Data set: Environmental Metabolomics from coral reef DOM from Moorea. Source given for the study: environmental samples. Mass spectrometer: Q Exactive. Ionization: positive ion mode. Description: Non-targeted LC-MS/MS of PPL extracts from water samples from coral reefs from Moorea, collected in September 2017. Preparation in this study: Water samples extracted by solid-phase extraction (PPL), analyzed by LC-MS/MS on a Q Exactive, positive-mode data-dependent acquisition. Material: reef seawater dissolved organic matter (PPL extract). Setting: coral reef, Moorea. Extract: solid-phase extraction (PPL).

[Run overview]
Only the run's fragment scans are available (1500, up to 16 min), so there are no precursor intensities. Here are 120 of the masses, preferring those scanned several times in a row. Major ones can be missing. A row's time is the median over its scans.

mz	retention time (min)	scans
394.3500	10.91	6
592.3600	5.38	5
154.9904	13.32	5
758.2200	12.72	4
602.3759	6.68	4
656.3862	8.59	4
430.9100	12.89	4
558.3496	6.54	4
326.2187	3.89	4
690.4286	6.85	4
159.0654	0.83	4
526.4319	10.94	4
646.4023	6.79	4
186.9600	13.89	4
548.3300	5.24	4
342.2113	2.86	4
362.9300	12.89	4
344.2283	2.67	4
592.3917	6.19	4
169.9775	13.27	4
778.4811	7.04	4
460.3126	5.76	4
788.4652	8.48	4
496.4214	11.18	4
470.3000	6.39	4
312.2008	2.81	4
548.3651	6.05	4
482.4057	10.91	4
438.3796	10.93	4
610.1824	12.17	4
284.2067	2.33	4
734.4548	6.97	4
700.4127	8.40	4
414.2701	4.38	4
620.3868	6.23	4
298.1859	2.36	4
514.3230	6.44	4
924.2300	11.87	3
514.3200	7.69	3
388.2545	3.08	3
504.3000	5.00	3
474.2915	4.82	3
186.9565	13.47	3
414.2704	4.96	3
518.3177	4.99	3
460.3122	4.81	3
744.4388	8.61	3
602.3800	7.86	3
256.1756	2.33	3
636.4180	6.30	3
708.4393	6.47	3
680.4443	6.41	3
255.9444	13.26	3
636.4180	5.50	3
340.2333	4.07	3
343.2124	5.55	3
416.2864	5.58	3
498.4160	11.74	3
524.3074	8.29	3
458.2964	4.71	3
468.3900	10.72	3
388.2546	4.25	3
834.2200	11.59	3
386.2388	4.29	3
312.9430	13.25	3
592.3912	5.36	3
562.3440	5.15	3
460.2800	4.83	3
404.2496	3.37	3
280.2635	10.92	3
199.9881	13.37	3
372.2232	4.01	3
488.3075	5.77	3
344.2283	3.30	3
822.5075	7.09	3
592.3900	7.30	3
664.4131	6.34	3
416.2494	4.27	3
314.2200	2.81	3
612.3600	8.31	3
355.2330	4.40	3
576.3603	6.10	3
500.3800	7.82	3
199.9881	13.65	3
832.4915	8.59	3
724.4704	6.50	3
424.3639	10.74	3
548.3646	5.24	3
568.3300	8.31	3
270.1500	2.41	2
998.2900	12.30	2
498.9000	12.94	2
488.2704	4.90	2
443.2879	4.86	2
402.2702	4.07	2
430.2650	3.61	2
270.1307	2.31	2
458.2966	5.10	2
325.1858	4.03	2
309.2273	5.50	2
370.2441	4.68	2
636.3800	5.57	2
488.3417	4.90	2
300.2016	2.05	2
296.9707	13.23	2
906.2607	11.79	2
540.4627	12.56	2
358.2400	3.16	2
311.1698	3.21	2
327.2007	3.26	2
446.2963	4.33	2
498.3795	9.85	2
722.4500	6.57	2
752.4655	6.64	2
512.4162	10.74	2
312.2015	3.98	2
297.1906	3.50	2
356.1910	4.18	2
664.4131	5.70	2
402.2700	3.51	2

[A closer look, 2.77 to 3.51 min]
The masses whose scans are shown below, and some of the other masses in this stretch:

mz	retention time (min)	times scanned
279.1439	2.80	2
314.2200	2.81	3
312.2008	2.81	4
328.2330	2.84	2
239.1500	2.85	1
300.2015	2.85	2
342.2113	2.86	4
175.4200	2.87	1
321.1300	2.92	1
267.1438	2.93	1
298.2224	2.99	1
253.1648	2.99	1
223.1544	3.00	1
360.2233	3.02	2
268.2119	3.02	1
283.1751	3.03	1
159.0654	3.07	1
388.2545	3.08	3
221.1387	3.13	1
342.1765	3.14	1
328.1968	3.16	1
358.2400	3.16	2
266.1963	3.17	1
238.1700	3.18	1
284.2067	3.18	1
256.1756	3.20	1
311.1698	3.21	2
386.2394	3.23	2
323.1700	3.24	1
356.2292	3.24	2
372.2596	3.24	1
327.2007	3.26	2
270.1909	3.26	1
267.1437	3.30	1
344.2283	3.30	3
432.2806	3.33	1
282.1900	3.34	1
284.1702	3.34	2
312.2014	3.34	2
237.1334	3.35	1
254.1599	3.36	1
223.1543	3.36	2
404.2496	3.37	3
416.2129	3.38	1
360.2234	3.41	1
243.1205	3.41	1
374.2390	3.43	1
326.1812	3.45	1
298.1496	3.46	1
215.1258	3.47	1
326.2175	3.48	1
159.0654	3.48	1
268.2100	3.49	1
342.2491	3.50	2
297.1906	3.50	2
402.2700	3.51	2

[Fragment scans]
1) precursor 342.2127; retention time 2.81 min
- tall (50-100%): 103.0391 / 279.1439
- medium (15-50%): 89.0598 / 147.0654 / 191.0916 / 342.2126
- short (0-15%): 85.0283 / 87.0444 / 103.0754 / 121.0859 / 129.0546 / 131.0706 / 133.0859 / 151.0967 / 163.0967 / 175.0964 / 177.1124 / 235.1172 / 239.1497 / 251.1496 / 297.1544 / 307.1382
Likely formula C14H28O8 ([M+NH4]+, ion C14H32NO8+). Estimated probability 0.90.
Possible structures for C14H28O8 [M+NH4]+ (probability): CCOC(=O)COCCOCCOCCOCCOCCO, p=0.07 | CCOC(COCCOCCOCCOCC(=O)O)OCC (in silico), p=0.05 | none of these, p=0.88
Peak formulas, by exact mass: 87.0444 = C4H7O2+ | 89.0598 = C4H9O2+ | 103.0391 = C4H7O3+ | 131.0706 = C6H11O3+ | 147.0654 = C6H11O4+ | 151.0967 = C6H15O4+ loss of C8H17NO4 | 163.0967 = C7H15O4+ loss of C7H17NO4 | 279.1439 = C12H23O7+ | 297.1544 = C12H25O8+ loss of C2H7N | 342.2126 = C14H32NO8+ (precursor)

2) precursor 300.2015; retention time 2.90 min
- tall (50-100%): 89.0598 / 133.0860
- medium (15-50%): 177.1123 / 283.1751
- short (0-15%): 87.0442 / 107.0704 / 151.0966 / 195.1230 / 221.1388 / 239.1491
Best structure, with high confidence: Hexaethylene glycol, OCCOCCOCCOCCOCCOCCO (C12H26O7, [M+NH4]+). Estimated probability 0.95.
Possible structures for C12H26O7 [M+NH4]+ (probability): Hexaethylene glycol, OCCOCCOCCOCCOCCOCCO, p=0.95 | none of these, p=0.05
Peak formulas, by exact mass: 89.0598 = C4H9O2+ | 283.1751 = C12H27O7+ loss of NH3

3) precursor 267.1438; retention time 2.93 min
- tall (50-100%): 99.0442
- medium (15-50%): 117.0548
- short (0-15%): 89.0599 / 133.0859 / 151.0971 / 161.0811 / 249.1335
Ion formula C11H23O7+; adduct and structure open. Estimated probability 1.00.
Peak formulas, by exact mass: 89.0599 = C4H9O2+ loss of C7H14O5 | 99.0442 = C5H7O2+ | 117.0548 = C5H9O3+ loss of C6H14O4 | 161.0811 = C7H13O4+ loss of C4H10O3

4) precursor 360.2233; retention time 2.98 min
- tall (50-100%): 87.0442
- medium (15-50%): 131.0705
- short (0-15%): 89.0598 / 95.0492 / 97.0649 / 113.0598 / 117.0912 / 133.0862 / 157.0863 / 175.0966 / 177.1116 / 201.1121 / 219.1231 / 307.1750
Ion formula C14H34NO9+; adduct and structure open. Another ion of the same compound would help confirm this. Estimated probability 0.96.
Peak formulas, by exact mass: 87.0442 = C4H7O2+ | 89.0598 = C4H9O2+ | 113.0598 = C6H9O2+ | 131.0705 = C6H11O3+ | 175.0966 = C8H15O4+ | 307.1750 = C14H27O7+ loss of 2 H2O + NH3

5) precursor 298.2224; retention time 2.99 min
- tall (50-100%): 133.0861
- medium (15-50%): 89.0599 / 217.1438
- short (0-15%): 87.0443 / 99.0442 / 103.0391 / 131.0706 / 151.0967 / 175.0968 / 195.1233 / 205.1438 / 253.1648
Ion formula probably C13H32NO6+. Estimated probability 0.57.
Peak formulas, by exact mass: 87.0443 = C4H7O2+ | 89.0599 = C4H9O2+ | 151.0967 = C6H15O4+ loss of C7H17NO2 | 217.1438 = C11H21O4+ | 253.1648 = C11H25O6+ loss of C2H7N

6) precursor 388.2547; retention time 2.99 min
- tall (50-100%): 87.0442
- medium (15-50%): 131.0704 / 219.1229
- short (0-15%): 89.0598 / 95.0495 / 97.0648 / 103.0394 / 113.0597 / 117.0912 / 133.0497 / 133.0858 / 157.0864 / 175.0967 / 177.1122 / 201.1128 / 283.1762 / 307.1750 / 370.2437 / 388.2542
Tentatively Octaethylene glycol, OCCOCCOCCOCCOCCOCCOCCOCCO or a related isomer (C16H34O9, [M+NH4]+). Estimated probability 0.66. Likely class: Organooxygen compounds.
Possible structures for C16H34O9 [M+NH4]+ (probability): Octaethylene glycol, OCCOCCOCCOCCOCCOCCOCCOCCO, p=0.33 | none of these, p=0.67
Peak formulas, by exact mass: 87.0442 = C4H7O2+ | 89.0598 = C4H9O2+ | 113.0597 = C6H9O2+ | 117.0912 = C6H13O2+ | 131.0704 = C6H11O3+ | 133.0497 = C5H9O4+ | 175.0967 = C8H15O4+ | 307.1750 = C14H27O7+ | 370.2437 = C16H36NO8+ loss of H2O | 388.2542 = C16H38NO9+ (precursor)

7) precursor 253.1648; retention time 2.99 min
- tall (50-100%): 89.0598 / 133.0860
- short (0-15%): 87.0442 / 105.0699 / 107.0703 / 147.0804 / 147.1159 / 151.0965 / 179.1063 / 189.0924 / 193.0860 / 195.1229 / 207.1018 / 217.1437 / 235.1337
Likely formula C11H24O6 ([M+H]+, ion C11H25O6+). Estimated probability 0.98. Likely class: Organooxygen compounds.
Possible structures for C11H24O6 [M+H]+ (probability): OCCCOCCOCCOCCOCCO (in silico), p=0.06 | CC(O)COCCOCCOCCOCCO, p=0.04 | 2,5,8,11,14-Pentaoxahexadecan-16-ol, COCCOCCOCCOCCOCCO, p=0.03 | none of these, p=0.87
Peak formulas, by exact mass: 89.0598 = C4H9O2+ loss of C7H16O4 | 151.0965 = C6H15O4+ loss of C5H10O2

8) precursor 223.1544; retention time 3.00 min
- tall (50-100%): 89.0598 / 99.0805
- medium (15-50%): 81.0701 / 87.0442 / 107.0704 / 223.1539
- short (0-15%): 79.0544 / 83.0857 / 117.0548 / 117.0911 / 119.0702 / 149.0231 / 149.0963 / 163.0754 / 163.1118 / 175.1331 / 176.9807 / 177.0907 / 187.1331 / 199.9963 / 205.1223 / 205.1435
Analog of 2,2'-(Oxydimethanediyl)bis(2-ethylpropane-1,3-diol) (CCC(CO)(CO)COCC(CC)(CO)CO); mass difference -28.0313, -C2H4. That gives C10H22O5 ([M+H]+). The formula is firmer than the structure.
Peak formulas, by exact mass: 79.0544 = C6H7+ | 81.0701 = C6H9+ | 83.0857 = C6H11+ | 87.0442 = C4H7O2+ | 89.0598 = C4H9O2+ loss of C6H14O3 | 99.0805 = C6H11O+ | 107.0704 = C4H11O3+ loss of C6H12O2 | 117.0911 = C6H13O2+ loss of C4H10O3 | 119.0702 = C5H11O3+ loss of C5H12O2 | 175.1331 = C9H19O3+ loss of CH4O2 | 205.1435 = C10H21O4+ loss of H2O | 223.1539 = C10H23O5+ (precursor)

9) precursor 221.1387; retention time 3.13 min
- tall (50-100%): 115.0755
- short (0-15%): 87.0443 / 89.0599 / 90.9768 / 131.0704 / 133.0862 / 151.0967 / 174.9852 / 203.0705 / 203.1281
Ion formula C10H21O5+; adduct and structure open. Estimated probability 1.00. Likely class: Organooxygen compounds.
Peak formulas, by exact mass: 87.0443 = C4H7O2+ loss of C6H14O3 | 89.0599 = C4H9O2+ loss of C6H12O3 | 115.0755 = C6H11O2+ loss of C4H10O3 | 131.0704 = C6H11O3+ loss of C4H10O2

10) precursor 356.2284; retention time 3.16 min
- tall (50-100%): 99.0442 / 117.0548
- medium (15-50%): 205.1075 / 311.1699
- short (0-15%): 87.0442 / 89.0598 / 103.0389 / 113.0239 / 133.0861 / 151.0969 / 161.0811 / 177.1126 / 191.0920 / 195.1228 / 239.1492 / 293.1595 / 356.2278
Ion formula probably C15H34NO8+. Another ion of the same compound would help confirm this. Estimated probability 0.74.
Peak formulas, by exact mass: 89.0598 = C4H9O2+ | 99.0442 = C5H7O2+ | 117.0548 = C5H9O3+ | 151.0969 = C6H15O4+ | 161.0811 = C7H13O4+ | 195.1228 = C8H19O5+ loss of C7H15NO3 | 239.1492 = C10H23O6+ loss of C5H11NO2 | 311.1699 = C13H27O8+ loss of C2H7N | 356.2278 = C15H34NO8+ (precursor)

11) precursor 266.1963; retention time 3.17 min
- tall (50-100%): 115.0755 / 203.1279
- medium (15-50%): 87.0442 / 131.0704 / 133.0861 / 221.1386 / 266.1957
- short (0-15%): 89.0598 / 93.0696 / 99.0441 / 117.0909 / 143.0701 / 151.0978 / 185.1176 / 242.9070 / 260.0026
Ion formula C12H28NO5+; adduct and structure open. Estimated probability 0.98.
Peak formulas, by exact mass: 87.0442 = C4H7O2+ | 89.0598 = C4H9O2+ loss of C8H19NO3 | 115.0755 = C6H11O2+ | 131.0704 = C6H11O3+ | 203.1279 = C10H19O4+ | 221.1386 = C10H21O5+ loss of C2H7N | 266.1957 = C12H28NO5+ (precursor)

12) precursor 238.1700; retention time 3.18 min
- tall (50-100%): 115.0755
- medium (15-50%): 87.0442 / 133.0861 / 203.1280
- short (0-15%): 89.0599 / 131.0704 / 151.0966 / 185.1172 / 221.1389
Unknown.

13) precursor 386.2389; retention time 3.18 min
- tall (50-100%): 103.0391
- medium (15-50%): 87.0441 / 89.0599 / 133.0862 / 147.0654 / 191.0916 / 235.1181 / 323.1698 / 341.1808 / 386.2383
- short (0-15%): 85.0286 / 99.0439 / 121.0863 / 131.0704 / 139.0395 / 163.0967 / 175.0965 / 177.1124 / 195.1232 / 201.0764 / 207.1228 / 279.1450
Likely formula C16H32O9 ([M+NH4]+, ion C16H36NO9+). Estimated probability 0.94.
Possible structures for C16H32O9 [M+NH4]+ (probability): CCOC(=O)COCCOCCOCCOCCOCCOCCO, p=0.12 | none of these, p=0.88
Peak formulas, by exact mass: 87.0441 = C4H7O2+ | 89.0599 = C4H9O2+ | 103.0391 = C4H7O3+ | 131.0704 = C6H11O3+ | 147.0654 = C6H11O4+ | 175.0965 = C8H15O4+ | 191.0916 = C8H15O5+ | 207.1228 = C9H19O5+ loss of C7H17NO4 | 323.1698 = C14H27O8+ | 341.1808 = C14H29O9+ loss of C2H7N | 386.2383 = C16H36NO9+ (precursor)

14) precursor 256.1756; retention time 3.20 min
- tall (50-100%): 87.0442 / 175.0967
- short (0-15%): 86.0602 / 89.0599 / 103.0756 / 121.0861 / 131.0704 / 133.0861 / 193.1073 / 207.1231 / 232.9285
Likely formula C10H22O6 ([M+NH4]+, ion C10H26NO6+). Estimated probability 0.97.
Possible structures for C10H22O6 [M+NH4]+ (probability): 2-[2-[2-(2,2-dimethoxyethoxy)ethoxy]ethoxy]ethanol, COC(COCCOCCOCCO)OC, p=0.46 | pentaethylene glycol, OCCOCCOCCOCCOCCO, p=0.05 | 2-[2-(2,2-dimethoxyethoxy)ethoxy]-1,1-dimethoxyethane, COC(COCCOCC(OC)OC)OC, p=0.05 | none of these, p=0.44
Peak formulas, by exact mass: 87.0442 = C4H7O2+ | 89.0599 = C4H9O2+ | 121.0861 = C5H13O3+ loss of C5H13NO3 | 131.0704 = C6H11O3+ | 175.0967 = C8H15O4+ | 193.1073 = C8H17O5+ | 207.1231 = C9H19O5+

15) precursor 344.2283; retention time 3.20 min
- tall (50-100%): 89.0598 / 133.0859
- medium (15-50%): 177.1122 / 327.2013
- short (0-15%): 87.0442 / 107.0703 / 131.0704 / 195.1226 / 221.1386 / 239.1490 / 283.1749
Best structure, with high confidence: heptaethylene glycol, OCCOCCOCCOCCOCCOCCOCCO (C14H30O8, [M+NH4]+). Estimated probability 0.96. Likely class: Organooxygen compounds.
Possible structures for C14H30O8 [M+NH4]+ (probability): heptaethylene glycol, OCCOCCOCCOCCOCCOCCOCCO, p=0.96 | none of these, p=0.04
Peak formulas, by exact mass: 89.0598 = C4H9O2+ | 327.2013 = C14H31O8+ loss of NH3

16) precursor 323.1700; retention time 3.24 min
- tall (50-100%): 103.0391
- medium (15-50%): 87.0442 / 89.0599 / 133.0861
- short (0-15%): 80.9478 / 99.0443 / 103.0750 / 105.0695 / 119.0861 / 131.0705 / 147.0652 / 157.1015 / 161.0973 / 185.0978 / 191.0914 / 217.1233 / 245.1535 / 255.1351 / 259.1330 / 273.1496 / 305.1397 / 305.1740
Ion formula C14H27O8+; adduct and structure open. Estimated probability 1.00.
Possible structures for C14H26O8 [M+H]+ (probability): 1,4,7,10,13,16,19-heptaoxacyclohenicosan-2-one, O=C1COCCOCCOCCOCCOCCOCCO1, p=0.43 | none of these, p=0.57
Peak formulas, by exact mass: 87.0442 = C4H7O2+ | 89.0599 = C4H9O2+ | 103.0391 = C4H7O3+ | 103.0750 = C5H11O2+ | 131.0705 = C6H11O3+ loss of C8H16O5 | 147.0652 = C6H11O4+ loss of C8H16O4 | 191.0914 = C8H15O5+ loss of C6H12O3

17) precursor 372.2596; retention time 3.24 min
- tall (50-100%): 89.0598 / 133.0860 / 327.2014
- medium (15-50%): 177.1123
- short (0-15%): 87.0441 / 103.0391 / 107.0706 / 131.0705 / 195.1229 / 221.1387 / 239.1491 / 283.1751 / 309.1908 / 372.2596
Likely formula C16H34O8 ([M+NH4]+, ion C16H38NO8+). Estimated probability 0.96. Likely class: Organooxygen compounds.
Possible structures for C16H34O8 [M+NH4]+ (probability): CCOCCOCCOCCOCCOCCOCCOCCO, p=0.20 | none of these, p=0.80
Peak formulas, by exact mass: 89.0598 = C4H9O2+ | 239.1491 = C10H23O6+ loss of C6H15NO2 | 283.1751 = C12H27O7+ loss of C4H11NO | 327.2014 = C14H31O8+ loss of C2H7N | 372.2596 = C16H38NO8+ (precursor)

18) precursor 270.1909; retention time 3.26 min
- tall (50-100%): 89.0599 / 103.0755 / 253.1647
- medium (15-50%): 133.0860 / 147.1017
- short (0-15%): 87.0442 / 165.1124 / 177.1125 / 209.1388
Best structure, with high confidence: 2,5,8,11,14-Pentaoxahexadecan-16-ol, COCCOCCOCCOCCOCCO (C11H24O6, [M+NH4]+). Estimated probability 0.95. Likely class: Organooxygen compounds.
Possible structures for C11H24O6 [M+NH4]+ (probability): 2,5,8,11,14-Pentaoxahexadecan-16-ol, COCCOCCOCCOCCOCCO, p=0.95 | none of these, p=0.05
Peak formulas, by exact mass: 89.0599 = C4H9O2+ | 103.0755 = C5H11O2+ | 147.1017 = C7H15O3+ | 253.1647 = C11H25O6+ loss of NH3

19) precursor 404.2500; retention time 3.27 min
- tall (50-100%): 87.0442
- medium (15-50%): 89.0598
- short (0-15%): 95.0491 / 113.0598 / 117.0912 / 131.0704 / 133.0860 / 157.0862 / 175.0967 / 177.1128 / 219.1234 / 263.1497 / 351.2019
Ion formula C16H38NO10+; adduct and structure open. Another ion of the same compound would help confirm this. Estimated probability 0.91.
Peak formulas, by exact mass: 87.0442 = C4H7O2+ | 89.0598 = C4H9O2+ | 113.0598 = C6H9O2+ | 131.0704 = C6H11O3+ | 175.0967 = C8H15O4+ | 351.2019 = C16H31O8+ loss of 2 H2O + NH3

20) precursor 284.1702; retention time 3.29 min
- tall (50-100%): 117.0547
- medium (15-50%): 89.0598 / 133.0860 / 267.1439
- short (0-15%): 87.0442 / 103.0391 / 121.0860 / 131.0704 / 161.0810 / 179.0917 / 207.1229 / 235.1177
Tentatively COC(=O)COCCOCCOCCOCCO (C11H22O7, [M+NH4]+). Estimated probability 0.69.
Possible structures for C11H22O7 [M+NH4]+ (probability): COC(=O)COCCOCCOCCOCCO, p=0.69 | none of these, p=0.31
Peak formulas, by exact mass: 89.0598 = C4H9O2+ loss of C7H17NO5 | 117.0547 = C5H9O3+ | 267.1439 = C11H23O7+ loss of NH3

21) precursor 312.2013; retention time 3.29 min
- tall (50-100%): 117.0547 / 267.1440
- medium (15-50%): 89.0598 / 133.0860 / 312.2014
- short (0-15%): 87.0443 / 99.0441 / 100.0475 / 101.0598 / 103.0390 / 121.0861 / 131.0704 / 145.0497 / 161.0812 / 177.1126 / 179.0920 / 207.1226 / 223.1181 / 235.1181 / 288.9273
Likely formula C13H26O7 ([M+NH4]+, ion C13H30NO7+). Estimated probability 0.92.
Possible structures for C13H26O7 [M+NH4]+ (probability): CCOCCOCCOCCOCCOCC(=O)OC, p=0.08 | CCOC(=O)CCOCCOCCOCCOCCO, p=0.07 | none of these, p=0.85
Peak formulas, by exact mass: 89.0598 = C4H9O2+ | 99.0441 = C5H7O2+ | 101.0598 = C5H9O2+ | 117.0547 = C5H9O3+ | 161.0812 = C7H13O4+ | 207.1226 = C9H19O5+ loss of C4H11NO2 | 267.1440 = C11H23O7+ loss of C2H7N | 312.2014 = C13H30NO7+ (precursor)

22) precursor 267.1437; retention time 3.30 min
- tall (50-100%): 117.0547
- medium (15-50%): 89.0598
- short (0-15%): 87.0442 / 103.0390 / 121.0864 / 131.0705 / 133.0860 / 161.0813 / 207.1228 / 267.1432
Elutes with scan 20, and together they fit one molecule, C11H22O7, as [M+NH4]+ there and [M+H]+ here. The ion is then C11H23O7+.
Possible structures for C11H22O7 [M+H]+ (probability): COC(=O)COCCOCCOCCOCCO, p=0.37 | none of these, p=0.63
Peak formulas, by exact mass: 89.0598 = C4H9O2+ loss of C7H14O5 | 117.0547 = C5H9O3+ loss of C6H14O4 | 267.1432 = C11H23O7+ (precursor)

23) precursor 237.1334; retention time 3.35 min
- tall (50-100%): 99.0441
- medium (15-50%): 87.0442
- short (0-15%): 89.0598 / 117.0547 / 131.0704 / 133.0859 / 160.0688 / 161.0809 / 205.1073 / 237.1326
Ion formula C10H21O6+; adduct and structure open. Estimated probability 1.00. Likely class: Carboxylic acids and derivatives.
Peak formulas, by exact mass: 87.0442 = C4H7O2+ loss of C6H14O4 | 89.0598 = C4H9O2+ loss of C6H12O4 | 99.0441 = C5H7O2+ | 117.0547 = C5H9O3+ loss of C5H12O3 | 131.0704 = C6H11O3+ loss of C4H10O3 | 205.1073 = C9H17O5+ loss of CH4O | 237.1326 = C10H21O6+ (precursor)

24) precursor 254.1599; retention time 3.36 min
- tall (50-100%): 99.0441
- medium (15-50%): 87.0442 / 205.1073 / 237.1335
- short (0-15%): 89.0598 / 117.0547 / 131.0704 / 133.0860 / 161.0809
Ion formula C10H24NO6+; adduct and structure open. Estimated probability 1.00.
Peak formulas, by exact mass: 87.0442 = C4H7O2+ | 89.0598 = C4H9O2+ loss of C6H15NO4 | 99.0441 = C5H7O2+ | 117.0547 = C5H9O3+ | 131.0704 = C6H11O3+ | 205.1073 = C9H17O5+ | 237.1335 = C10H21O6+ loss of NH3

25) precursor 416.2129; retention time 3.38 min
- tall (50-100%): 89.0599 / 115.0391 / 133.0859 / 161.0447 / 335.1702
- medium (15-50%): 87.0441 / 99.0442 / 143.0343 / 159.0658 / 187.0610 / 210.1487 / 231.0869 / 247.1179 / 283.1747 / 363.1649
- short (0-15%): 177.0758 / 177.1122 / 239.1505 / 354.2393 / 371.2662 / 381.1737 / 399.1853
Likely formula C16H30O11 ([M+NH4]+, ion C16H34NO11+). Estimated probability 0.99. Likely class: Hydroxy acids and derivatives.
Peak formulas, by exact mass: 87.0441 = C4H7O2+ | 89.0599 = C4H9O2+ | 99.0442 = C5H7O2+ | 115.0391 = C5H7O3+ | 143.0343 = C6H7O4+ | 159.0658 = C7H11O4+ | 161.0447 = C6H9O5+ | 177.0758 = C7H13O5+ | 187.0610 = C8H11O5+ | 210.1487 = C12H20NO2+ | 283.1747 = C12H27O7+ loss of C4H7NO4 | 335.1702 = C15H27O8+ | 363.1649 = C16H27O9+ loss of 2 H2O + NH3 | 399.1853 = C16H31O11+ loss of NH3

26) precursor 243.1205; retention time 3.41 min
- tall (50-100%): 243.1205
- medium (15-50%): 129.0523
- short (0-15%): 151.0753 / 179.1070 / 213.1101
Likely formula C10H20O5 ([M+Na]+, ion C10H20NaO5+). Estimated probability 0.79.
Peak formulas, by exact mass: 129.0523 = C4H10NaO3+ loss of C6H10O2 | 213.1101 = C9H18NaO4+ loss of CH2O | 243.1205 = C10H20NaO5+ (precursor)

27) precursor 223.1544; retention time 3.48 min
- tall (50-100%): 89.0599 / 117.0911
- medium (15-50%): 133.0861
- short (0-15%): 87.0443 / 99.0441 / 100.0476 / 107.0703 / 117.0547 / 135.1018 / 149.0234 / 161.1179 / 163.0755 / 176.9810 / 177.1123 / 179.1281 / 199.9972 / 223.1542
Ion formula C10H23O5+; adduct and structure open. Estimated probability 1.00.
Peak formulas, by exact mass: 89.0599 = C4H9O2+ loss of C6H14O3 | 117.0911 = C6H13O2+ loss of C4H10O3 | 223.1542 = C10H23O5+ (precursor)

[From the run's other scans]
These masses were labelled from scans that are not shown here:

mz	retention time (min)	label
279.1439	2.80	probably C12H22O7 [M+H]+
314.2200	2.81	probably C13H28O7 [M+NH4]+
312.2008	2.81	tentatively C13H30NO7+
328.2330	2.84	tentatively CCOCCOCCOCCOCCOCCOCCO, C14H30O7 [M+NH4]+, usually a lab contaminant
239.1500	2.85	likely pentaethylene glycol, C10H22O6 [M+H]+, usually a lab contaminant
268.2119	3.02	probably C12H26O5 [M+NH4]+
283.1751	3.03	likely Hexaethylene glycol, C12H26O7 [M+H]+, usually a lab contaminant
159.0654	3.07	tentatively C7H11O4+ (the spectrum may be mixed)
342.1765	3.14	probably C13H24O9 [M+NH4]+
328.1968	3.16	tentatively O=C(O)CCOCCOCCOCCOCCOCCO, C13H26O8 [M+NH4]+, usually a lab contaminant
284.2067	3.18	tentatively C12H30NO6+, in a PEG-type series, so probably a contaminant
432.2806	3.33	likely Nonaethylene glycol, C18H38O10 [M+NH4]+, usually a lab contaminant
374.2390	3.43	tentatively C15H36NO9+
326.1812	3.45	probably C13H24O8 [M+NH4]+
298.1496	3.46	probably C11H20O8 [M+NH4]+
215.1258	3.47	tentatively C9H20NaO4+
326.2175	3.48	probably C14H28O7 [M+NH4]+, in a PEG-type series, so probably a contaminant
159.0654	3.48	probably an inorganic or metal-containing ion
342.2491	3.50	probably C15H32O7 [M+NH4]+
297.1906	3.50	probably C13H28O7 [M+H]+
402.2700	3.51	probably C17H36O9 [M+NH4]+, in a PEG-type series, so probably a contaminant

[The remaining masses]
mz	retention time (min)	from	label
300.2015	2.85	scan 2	Hexaethylene glycol, C12H26O7 [M+NH4]+, usually a lab contaminant
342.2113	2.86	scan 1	probably C14H28O8 [M+NH4]+
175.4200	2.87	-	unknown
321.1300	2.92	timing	probably [M+K]+ of the molecule that gives 300.2015 (Hexaethylene glycol), usually a lab contaminant
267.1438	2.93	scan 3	C11H23O7+
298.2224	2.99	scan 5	tentatively C13H32NO6+
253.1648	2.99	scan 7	probably C11H24O6 [M+H]+
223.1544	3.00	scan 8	probably C10H22O5 [M+H]+
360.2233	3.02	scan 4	probably C14H34NO9+
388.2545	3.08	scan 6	tentatively Octaethylene glycol or an isomer, C16H34O9 [M+NH4]+, usually a lab contaminant
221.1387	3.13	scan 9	C10H21O5+
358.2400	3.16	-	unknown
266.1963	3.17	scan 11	C12H28NO5+
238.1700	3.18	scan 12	unknown
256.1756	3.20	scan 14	probably C10H22O6 [M+NH4]+, in a PEG-type series, so probably a contaminant
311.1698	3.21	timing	probably [M+H]+ of the molecule that gives 328.1968 (tentatively O=C(O)CCOCCOCCOCCOCCOCCO), usually a lab contaminant
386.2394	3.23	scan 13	probably C16H32O9 [M+NH4]+, in a PEG-type series, so probably a contaminant
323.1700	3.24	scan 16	C14H27O8+
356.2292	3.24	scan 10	tentatively C15H34NO8+
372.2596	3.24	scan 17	probably C16H34O8 [M+NH4]+, in a PEG-type series, so probably a contaminant
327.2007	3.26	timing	probably [M+H]+ of the molecule that gives 344.2283 (heptaethylene glycol), usually a lab contaminant
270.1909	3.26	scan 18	2,5,8,11,14-Pentaoxahexadecan-16-ol, C11H24O6 [M+NH4]+, usually a lab contaminant
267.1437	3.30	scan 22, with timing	probably [M+H]+ of the molecule that gives 284.1702 (tentatively COC(=O)COCCOCCOCCOCCO), usually a lab contaminant
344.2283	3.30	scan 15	heptaethylene glycol, C14H30O8 [M+NH4]+, usually a lab contaminant
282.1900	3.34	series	probably a PEG-type polymer or detergent, one of a series 44.026 Da apart in neutral mass
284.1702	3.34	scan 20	tentatively COC(=O)COCCOCCOCCOCCO, C11H22O7 [M+NH4]+, usually a lab contaminant
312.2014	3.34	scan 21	probably C13H26O7 [M+NH4]+
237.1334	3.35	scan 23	C10H21O6+, in a PEG-type series, so probably a contaminant
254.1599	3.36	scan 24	C10H24NO6+, in a PEG-type series, so probably a contaminant
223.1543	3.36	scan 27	C10H23O5+, in a PEG-type series, so probably a contaminant
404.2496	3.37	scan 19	probably C16H38NO10+
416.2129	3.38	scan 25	probably C16H30O11 [M+NH4]+
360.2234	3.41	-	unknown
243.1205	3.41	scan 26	probably C10H20O5 [M+Na]+
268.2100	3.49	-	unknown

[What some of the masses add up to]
- At 2.85 min, 2 masses probably come from one molecule, Hexaethylene glycol (C12H26O7), usually a lab contaminant: 300.2015 [M+NH4]+ and 321.1300 [M+K]+.
- At 3.16 min, 2 masses probably come from one molecule, tentatively O=C(O)CCOCCOCCOCCOCCOCCO (C13H26O8), usually a lab contaminant: 328.1968 [M+NH4]+ and 311.1698 [M+H]+.
- At 3.30 min, 2 masses probably come from one molecule, heptaethylene glycol (C14H30O8), usually a lab contaminant: 344.2283 [M+NH4]+ and 327.2007 [M+H]+.
- At 3.34 min, 2 masses probably come from one molecule, tentatively COC(=O)COCCOCCOCCOCCO (C11H22O7), usually a lab contaminant: 284.1702 [M+NH4]+ and 267.1437 [M+H]+.